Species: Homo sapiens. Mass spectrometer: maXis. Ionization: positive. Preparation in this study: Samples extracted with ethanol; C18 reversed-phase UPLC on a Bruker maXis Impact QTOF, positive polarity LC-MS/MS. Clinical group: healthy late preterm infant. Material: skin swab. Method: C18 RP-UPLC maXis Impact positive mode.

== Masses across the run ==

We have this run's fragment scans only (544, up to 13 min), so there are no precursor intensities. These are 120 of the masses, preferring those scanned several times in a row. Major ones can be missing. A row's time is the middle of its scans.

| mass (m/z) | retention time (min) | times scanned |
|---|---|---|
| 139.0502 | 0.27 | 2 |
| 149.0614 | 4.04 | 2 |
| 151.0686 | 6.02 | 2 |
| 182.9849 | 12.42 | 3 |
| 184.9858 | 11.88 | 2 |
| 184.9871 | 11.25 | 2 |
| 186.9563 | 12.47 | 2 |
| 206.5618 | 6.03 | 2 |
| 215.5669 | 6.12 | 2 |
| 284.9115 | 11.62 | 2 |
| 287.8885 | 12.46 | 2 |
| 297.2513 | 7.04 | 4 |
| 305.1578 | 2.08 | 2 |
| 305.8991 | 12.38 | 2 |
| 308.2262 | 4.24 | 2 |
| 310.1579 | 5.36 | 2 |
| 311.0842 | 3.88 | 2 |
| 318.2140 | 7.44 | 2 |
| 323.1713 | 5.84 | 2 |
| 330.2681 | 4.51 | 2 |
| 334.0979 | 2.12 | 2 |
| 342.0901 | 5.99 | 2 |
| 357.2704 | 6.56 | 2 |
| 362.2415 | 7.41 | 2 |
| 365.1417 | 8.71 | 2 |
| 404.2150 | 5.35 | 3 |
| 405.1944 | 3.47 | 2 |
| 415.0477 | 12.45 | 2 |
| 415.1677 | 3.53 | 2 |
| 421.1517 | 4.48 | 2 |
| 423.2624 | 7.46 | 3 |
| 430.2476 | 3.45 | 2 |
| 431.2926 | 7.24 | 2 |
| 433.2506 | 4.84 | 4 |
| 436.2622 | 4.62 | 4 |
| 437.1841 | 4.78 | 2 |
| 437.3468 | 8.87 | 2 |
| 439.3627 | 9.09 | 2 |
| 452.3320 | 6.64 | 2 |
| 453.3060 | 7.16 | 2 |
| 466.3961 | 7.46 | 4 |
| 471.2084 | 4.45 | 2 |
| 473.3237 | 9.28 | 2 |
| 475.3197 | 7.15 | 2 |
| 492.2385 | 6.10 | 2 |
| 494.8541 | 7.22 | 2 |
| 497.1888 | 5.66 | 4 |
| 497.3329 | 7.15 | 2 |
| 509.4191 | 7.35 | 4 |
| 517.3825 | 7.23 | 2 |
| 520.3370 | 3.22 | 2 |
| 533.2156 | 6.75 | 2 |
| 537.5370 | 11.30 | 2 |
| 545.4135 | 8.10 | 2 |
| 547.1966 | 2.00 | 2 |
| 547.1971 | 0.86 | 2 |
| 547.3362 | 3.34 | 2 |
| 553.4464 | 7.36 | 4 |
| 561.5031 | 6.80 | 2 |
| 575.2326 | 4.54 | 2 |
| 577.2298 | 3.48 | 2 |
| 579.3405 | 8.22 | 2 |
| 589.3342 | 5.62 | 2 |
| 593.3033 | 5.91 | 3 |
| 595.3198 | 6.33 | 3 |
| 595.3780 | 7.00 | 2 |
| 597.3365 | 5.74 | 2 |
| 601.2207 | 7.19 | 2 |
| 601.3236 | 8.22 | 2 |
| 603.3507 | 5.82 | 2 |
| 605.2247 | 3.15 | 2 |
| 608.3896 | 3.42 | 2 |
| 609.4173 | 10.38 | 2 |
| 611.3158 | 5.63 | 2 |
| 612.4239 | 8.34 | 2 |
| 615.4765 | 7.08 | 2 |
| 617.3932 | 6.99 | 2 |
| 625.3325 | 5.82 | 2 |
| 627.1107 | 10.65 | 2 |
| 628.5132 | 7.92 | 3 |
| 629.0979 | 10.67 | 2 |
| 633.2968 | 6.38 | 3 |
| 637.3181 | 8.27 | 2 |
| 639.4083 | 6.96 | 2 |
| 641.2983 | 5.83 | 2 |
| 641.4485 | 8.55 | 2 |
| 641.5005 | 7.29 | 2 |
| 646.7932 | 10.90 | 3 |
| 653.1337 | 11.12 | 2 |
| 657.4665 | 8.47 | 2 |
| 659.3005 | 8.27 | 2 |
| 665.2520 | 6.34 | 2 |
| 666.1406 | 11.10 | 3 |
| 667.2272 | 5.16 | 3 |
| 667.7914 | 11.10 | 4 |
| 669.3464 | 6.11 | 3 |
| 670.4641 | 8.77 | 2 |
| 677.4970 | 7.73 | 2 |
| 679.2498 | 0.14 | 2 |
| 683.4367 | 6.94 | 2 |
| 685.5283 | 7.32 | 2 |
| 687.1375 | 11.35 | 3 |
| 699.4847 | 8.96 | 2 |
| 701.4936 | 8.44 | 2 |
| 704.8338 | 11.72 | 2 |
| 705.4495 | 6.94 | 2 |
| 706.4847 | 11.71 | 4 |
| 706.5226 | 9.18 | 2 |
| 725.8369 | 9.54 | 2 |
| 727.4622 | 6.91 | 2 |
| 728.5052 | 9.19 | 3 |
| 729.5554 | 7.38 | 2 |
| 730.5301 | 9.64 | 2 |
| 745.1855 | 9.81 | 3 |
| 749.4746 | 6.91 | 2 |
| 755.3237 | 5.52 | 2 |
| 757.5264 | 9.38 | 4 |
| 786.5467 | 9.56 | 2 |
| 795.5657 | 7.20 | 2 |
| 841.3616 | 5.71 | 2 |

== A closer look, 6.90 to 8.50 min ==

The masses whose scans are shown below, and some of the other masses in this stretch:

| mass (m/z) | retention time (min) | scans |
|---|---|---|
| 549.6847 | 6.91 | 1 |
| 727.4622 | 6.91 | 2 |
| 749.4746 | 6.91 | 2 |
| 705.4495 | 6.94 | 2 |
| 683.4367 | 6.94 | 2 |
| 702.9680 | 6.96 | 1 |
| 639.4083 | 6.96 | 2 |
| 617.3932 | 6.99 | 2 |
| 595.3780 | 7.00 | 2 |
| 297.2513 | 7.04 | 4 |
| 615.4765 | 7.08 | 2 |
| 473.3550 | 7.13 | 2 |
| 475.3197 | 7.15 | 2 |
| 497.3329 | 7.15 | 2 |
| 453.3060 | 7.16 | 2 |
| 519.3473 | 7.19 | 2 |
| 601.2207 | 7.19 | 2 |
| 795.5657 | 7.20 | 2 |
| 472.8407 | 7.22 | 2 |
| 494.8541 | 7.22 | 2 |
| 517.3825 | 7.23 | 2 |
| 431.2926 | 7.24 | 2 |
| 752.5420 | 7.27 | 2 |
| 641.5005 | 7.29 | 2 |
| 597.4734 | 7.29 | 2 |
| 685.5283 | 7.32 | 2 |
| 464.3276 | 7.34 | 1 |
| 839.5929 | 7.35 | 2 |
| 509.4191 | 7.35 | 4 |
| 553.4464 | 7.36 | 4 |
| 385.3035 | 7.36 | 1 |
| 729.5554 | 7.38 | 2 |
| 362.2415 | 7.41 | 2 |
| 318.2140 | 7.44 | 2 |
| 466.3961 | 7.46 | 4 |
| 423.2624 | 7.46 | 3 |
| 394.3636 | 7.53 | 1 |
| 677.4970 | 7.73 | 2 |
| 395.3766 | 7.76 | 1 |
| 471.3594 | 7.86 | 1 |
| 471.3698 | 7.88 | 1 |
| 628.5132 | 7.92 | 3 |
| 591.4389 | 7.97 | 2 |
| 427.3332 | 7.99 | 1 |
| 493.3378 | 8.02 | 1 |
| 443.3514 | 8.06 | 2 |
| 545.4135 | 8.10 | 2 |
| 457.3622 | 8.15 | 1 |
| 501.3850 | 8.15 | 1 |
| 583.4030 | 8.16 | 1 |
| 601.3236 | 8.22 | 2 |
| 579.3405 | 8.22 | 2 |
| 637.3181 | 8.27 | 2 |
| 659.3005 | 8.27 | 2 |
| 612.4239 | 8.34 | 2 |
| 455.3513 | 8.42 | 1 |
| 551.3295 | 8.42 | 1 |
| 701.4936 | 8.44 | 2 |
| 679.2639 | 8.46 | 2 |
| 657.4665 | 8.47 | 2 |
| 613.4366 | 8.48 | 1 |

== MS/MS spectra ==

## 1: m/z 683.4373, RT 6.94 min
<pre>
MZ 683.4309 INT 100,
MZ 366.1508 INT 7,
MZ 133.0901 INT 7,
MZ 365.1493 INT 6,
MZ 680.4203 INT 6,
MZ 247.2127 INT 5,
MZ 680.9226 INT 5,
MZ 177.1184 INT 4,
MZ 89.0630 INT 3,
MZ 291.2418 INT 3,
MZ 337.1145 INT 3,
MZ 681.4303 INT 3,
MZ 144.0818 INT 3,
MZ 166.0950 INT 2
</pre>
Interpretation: Ion formula probably C35H64NaO11+. A better scan would help confirm this.

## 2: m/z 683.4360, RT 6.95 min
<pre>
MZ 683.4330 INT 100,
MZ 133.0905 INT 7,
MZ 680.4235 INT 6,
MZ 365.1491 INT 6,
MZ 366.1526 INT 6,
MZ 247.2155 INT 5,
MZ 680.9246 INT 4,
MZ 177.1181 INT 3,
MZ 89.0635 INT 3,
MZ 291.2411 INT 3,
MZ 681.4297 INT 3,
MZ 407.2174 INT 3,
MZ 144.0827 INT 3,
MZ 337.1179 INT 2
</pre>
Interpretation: Ion formula probably C35H64NaO11+. A better scan would help confirm this.

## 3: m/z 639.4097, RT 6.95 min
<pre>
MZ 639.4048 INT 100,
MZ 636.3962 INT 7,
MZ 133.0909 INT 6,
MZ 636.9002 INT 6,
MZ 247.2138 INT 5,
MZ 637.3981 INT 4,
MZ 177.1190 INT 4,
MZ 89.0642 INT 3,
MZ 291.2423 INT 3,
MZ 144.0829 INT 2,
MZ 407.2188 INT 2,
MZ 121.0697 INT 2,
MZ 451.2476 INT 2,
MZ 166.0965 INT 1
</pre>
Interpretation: Ion formula probably C33H60NaO10+. A better scan would help confirm this.

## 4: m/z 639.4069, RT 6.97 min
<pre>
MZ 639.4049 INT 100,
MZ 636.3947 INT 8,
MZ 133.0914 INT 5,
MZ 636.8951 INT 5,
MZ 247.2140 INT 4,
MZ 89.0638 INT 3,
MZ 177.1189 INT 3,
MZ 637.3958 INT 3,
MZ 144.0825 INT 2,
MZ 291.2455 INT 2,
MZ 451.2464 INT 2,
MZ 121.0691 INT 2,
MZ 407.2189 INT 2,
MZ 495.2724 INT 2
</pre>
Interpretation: Ion formula probably C33H60NaO10+. A better scan would help confirm this.

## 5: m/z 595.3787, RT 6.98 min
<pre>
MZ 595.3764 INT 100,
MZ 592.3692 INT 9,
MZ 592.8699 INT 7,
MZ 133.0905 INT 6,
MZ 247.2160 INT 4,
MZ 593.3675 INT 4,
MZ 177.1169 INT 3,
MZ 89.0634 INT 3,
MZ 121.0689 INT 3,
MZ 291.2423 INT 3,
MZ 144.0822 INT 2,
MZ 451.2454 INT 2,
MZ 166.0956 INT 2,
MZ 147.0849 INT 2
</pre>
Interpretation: Ion formula probably C31H56NaO9+. A better scan would help confirm this.

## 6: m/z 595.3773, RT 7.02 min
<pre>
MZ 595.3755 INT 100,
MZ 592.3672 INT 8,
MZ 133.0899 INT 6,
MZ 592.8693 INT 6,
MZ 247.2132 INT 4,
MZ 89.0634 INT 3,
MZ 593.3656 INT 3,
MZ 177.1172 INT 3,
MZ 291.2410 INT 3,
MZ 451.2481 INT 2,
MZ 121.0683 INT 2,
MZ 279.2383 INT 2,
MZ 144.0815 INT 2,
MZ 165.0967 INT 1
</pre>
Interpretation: Ion formula probably C31H56NaO9+. A better scan would help confirm this.

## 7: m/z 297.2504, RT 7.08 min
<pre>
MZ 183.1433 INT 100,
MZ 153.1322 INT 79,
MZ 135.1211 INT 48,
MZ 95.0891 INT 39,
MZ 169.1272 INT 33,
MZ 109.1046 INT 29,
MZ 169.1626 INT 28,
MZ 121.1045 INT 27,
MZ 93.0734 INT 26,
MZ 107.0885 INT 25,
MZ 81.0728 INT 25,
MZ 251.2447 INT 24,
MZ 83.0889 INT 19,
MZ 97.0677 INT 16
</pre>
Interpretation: Mass differences fit CH2O2 to 251.2447.

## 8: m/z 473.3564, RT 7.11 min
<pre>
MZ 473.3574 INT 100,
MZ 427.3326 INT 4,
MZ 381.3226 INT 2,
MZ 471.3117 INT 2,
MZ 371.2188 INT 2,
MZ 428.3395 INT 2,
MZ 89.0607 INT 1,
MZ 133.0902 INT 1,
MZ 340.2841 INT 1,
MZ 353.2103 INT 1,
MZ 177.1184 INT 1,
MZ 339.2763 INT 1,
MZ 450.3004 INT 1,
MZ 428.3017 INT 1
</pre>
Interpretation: Mass differences fit C2H7N to 428.3017. Small ions: 89.0607 C4H9O2+.

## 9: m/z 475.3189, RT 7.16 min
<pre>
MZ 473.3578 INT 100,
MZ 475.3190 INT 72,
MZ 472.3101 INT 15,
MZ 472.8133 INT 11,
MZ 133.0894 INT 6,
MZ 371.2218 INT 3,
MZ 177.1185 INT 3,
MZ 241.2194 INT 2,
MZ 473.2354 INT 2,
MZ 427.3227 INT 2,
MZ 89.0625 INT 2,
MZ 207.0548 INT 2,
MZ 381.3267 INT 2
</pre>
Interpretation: Ion formula probably C27H43N2O5+. The call may need more than this one scan. Some main peaks are unassigned, so the spectrum may be mixed.

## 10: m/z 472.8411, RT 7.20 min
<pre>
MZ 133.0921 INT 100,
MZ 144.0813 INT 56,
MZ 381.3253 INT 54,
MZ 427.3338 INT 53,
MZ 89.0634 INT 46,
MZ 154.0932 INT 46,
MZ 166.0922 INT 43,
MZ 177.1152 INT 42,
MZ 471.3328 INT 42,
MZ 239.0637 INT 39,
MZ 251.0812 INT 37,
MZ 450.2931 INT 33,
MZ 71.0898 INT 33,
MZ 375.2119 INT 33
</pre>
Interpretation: No annotation.

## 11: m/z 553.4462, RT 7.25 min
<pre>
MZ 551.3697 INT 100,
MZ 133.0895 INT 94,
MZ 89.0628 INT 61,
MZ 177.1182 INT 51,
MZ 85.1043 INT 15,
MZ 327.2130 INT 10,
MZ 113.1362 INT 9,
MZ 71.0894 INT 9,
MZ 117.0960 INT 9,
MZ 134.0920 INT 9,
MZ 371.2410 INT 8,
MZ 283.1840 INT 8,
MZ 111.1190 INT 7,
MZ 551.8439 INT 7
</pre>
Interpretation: Ion formula probably C28H61N2O8+. This ion alone may not settle the call. Some main peaks are unassigned, so the spectrum may be mixed.

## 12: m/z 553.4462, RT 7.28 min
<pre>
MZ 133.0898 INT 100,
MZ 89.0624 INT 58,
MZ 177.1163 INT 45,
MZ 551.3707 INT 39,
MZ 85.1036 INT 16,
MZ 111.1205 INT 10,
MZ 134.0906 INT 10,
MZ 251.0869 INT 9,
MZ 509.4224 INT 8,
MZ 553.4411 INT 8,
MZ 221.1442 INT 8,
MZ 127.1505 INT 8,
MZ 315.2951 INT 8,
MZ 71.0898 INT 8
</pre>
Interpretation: Ion formula probably C28H61N2O8+. This ion alone may not settle the call. Estimated probability 0.81.
Assigned peaks: 509.4224 C26H57N2O7+ loss of C2H4O | 553.4411 precursor

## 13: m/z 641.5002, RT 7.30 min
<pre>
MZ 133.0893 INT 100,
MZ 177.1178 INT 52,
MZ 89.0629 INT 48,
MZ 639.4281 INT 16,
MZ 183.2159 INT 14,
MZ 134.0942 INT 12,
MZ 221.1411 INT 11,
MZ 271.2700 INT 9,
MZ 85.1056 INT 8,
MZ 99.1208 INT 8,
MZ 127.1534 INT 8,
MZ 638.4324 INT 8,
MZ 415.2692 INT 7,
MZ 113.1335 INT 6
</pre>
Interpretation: Small ions: 113.1335 C8H17+.

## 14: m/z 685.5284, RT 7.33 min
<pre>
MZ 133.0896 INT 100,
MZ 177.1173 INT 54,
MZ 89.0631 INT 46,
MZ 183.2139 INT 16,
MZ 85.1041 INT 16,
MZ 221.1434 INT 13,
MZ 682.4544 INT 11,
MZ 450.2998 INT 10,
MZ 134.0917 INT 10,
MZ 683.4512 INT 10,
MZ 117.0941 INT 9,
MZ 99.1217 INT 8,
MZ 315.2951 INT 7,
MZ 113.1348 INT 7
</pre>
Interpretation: Unassigned.

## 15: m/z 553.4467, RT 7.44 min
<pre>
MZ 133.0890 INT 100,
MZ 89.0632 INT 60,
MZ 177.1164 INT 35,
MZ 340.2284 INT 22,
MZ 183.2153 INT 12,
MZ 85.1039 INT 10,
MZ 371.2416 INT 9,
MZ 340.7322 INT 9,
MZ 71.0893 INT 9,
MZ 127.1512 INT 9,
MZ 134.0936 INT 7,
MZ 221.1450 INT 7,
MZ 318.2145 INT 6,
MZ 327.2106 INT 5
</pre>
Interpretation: Ion formula probably C28H61N2O8+. This ion alone may not settle the call. Estimated probability 0.66.
Assigned peaks: 327.2106 C13H31N2O7+ | 371.2416 C15H35N2O8+

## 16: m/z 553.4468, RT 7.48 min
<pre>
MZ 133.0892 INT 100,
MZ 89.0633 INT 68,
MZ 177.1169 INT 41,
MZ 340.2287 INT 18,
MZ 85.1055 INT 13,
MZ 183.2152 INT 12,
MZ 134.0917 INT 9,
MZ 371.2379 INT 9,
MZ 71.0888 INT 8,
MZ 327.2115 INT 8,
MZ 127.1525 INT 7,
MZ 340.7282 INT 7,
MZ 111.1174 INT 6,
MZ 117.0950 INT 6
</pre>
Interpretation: Ion formula probably C28H61N2O8+. This ion alone may not settle the call. Estimated probability 0.78.
Assigned peaks: 111.1174 C8H15+ | 327.2115 C13H31N2O7+ | 371.2379 C15H35N2O8+

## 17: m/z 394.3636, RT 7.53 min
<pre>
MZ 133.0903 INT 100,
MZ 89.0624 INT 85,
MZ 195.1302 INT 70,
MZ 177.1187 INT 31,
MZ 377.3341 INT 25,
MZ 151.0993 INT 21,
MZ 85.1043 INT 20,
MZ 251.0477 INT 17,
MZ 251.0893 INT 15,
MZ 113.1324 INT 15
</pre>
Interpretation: Mass differences fit NH3 to 377.3341. Small ions: 113.1324 C8H17+.

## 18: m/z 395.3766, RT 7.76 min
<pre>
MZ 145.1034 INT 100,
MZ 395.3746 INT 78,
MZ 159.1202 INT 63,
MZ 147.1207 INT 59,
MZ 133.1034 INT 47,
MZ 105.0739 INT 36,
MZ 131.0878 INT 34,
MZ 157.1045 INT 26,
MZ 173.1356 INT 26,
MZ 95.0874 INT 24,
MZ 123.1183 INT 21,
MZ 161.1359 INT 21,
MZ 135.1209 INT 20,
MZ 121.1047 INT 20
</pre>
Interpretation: Small ions: 123.1183 C9H15+, 95.0874 C7H11+.

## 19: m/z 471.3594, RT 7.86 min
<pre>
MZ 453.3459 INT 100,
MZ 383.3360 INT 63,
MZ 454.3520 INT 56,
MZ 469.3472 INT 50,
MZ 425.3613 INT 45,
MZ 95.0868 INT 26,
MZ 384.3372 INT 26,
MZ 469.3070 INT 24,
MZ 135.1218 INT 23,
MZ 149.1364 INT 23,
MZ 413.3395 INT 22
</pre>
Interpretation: Ion formula probably C29H47N2O3+. A better scan would help confirm this. Estimated probability 0.87.
Assigned peaks: 95.0868 C7H11+ | 383.3360 C27H43O+ loss of C2H4N2O2 | 413.3395 C28H45O2+ loss of CH2N2O | 453.3459 C29H45N2O2+ loss of H2O

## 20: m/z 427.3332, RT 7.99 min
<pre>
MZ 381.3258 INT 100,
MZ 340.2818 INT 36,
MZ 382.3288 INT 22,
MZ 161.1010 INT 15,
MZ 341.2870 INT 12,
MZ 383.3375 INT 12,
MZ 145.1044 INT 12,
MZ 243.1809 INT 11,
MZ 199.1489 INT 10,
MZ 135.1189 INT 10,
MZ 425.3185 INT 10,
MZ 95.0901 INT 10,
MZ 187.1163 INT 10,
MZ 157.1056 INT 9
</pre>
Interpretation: Mass differences fit CH2O2 to 381.3258. Small ions: 135.1189 C10H15+.

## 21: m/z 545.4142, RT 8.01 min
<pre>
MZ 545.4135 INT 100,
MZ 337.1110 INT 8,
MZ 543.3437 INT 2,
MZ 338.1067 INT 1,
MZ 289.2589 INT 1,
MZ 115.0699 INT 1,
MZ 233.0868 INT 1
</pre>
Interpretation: Ion formula probably C32H58NaO5+. This ion alone may not settle the call.

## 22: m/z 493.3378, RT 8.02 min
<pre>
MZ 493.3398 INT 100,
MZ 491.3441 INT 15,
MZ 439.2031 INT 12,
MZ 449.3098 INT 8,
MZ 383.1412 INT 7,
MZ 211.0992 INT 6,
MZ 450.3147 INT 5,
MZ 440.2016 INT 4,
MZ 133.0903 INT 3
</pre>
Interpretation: Ion formula probably C29H46N2NaO3+. This ion alone may not settle the call.

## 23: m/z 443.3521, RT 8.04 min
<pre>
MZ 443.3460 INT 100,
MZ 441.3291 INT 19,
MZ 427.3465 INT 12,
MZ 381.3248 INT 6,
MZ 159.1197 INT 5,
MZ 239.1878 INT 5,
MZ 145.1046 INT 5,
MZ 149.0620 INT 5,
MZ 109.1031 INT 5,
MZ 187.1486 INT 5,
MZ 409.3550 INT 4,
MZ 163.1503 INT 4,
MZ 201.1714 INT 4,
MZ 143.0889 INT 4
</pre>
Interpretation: Small ions: 163.1503 C12H19+, 109.1031 C8H13+.

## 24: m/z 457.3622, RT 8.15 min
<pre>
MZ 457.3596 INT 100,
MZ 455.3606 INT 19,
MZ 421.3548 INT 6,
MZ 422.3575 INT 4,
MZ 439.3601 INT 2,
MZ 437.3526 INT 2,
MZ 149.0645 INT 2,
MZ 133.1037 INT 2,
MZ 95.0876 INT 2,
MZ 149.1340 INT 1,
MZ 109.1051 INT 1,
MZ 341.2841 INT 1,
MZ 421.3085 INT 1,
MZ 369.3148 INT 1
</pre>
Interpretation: Mass differences fit HF to 437.3526. Small ions: 149.1340 C11H17+, 95.0876 C7H11+.

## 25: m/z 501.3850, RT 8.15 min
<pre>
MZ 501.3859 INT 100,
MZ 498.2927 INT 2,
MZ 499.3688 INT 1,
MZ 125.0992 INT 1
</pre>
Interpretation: Ion formula probably C32H51O4+. What was isolated is the M+2 isotope of that ion.

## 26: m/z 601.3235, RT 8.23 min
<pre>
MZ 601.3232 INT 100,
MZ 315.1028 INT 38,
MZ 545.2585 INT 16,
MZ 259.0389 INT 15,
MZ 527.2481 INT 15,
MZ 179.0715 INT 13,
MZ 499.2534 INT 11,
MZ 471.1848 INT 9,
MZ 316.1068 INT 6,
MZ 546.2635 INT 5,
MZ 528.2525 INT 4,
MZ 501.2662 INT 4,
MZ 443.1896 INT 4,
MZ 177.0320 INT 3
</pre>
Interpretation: Mass differences fit C4H8 to 545.2585. Candidate ion formulas, none certain: C30H49O12+ 0.18.

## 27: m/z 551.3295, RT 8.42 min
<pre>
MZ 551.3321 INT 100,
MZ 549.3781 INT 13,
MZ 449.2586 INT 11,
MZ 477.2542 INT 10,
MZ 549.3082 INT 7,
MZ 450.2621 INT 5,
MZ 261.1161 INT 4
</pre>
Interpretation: Ion C33H44FN2O4+, likely [M+H]+ of C33H43FN2O4; structure open. A better scan would help confirm this. Estimated probability 0.71.
Assigned peaks: 477.2542 C29H34FN2O3+ loss of C4H10O | 551.3321 precursor
Candidates for C33H43FN2O4 [M+H]+, with the chance of each: Cc1nc2c(cc(C3CCC(C)(C)CC3)n2C)c(-c2cc(F)c3c(c2C)CCCO3)c1C(OC(C)(C)C)C(=O)O, p=27% | not listed, p=73%

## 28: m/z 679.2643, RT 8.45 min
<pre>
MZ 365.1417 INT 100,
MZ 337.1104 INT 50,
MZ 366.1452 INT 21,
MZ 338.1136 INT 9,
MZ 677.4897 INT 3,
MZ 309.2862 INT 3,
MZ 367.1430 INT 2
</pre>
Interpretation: Candidate ion formulas, none certain: C33H43O15+ 0.08.

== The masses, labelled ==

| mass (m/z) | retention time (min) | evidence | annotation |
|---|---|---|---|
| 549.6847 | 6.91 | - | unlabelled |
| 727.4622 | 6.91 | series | likely an ethoxylated polymer, in a series with steps of C2H4O |
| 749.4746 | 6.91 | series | likely an ethoxylated polymer, in a series with steps of C2H4O |
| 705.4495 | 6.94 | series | likely an ethoxylated polymer, in a series with steps of C2H4O |
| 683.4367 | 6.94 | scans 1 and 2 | tentatively C35H64NaO11+, in a PEG-type series, so probably a contaminant |
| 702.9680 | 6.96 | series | likely an ethoxylated polymer, in a series with steps of C2H4O |
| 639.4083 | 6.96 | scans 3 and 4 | tentatively C33H60NaO10+, in a PEG-type series, so probably a contaminant |
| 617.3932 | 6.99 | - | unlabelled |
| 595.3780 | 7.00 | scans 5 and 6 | tentatively C31H56NaO9+, in a PEG-type series, so probably a contaminant |
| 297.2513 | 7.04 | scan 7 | unlabelled |
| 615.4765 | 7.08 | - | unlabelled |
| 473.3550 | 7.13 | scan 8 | unlabelled |
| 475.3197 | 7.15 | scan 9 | tentatively C27H43N2O5+ (the spectrum may be mixed) |
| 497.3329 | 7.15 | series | likely an ethoxylated polymer, in a series with steps of C2H4O |
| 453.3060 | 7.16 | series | likely an ethoxylated polymer, in a series with steps of C2H4O |
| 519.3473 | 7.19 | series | likely an ethoxylated polymer, in a series with steps of C2H4O |
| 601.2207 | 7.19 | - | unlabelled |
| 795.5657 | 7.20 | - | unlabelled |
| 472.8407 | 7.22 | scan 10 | unlabelled |
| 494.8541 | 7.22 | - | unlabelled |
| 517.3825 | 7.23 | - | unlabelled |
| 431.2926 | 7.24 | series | likely an ethoxylated polymer, in a series with steps of C2H4O |
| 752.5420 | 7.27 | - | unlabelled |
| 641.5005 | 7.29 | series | likely an ethoxylated polymer, in a series with steps of C2H4O |
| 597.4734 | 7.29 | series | likely an ethoxylated polymer, in a series with steps of C2H4O |
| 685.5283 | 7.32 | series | likely an ethoxylated polymer, in a series with steps of C2H4O |
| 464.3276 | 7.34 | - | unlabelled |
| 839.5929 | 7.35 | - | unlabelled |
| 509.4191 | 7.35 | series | likely an ethoxylated polymer, in a series with steps of C2H4O |
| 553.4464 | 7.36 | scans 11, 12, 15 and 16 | tentatively C28H61N2O8+ (the spectrum may be mixed) |
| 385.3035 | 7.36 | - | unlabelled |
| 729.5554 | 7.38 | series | likely an ethoxylated polymer, in a series with steps of C2H4O |
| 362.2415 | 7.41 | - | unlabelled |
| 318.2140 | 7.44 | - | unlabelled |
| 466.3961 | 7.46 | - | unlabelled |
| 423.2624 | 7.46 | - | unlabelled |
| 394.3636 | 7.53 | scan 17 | unlabelled |
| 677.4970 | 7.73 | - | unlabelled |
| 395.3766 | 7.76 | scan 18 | unlabelled |
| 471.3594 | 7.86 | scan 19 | tentatively C29H47N2O3+ |
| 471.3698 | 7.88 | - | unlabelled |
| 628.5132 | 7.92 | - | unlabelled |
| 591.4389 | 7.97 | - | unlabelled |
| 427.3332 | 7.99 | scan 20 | unlabelled |
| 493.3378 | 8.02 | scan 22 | tentatively C29H46N2NaO3+ |
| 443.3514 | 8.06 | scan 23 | unlabelled |
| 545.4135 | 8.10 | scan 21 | tentatively C32H58NaO5+ |
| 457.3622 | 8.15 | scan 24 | unlabelled |
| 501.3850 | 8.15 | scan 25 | perhaps an isotope peak of C32H51O4+ |
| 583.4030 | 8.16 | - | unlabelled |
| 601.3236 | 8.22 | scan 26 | unlabelled |
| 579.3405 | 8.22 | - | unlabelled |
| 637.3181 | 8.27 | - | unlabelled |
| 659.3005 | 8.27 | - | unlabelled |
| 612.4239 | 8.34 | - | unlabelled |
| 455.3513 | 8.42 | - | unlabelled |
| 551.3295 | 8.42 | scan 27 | probably C33H43FN2O4 [M+H]+ |
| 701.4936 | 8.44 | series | likely an ethoxylated polymer, in a series with steps of C2H4O |
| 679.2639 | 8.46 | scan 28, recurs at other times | unlabelled (perhaps background, or a peak's tail) |
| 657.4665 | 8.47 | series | likely an ethoxylated polymer, in a series with steps of C2H4O |
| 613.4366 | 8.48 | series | likely an ethoxylated polymer, in a series with steps of C2H4O |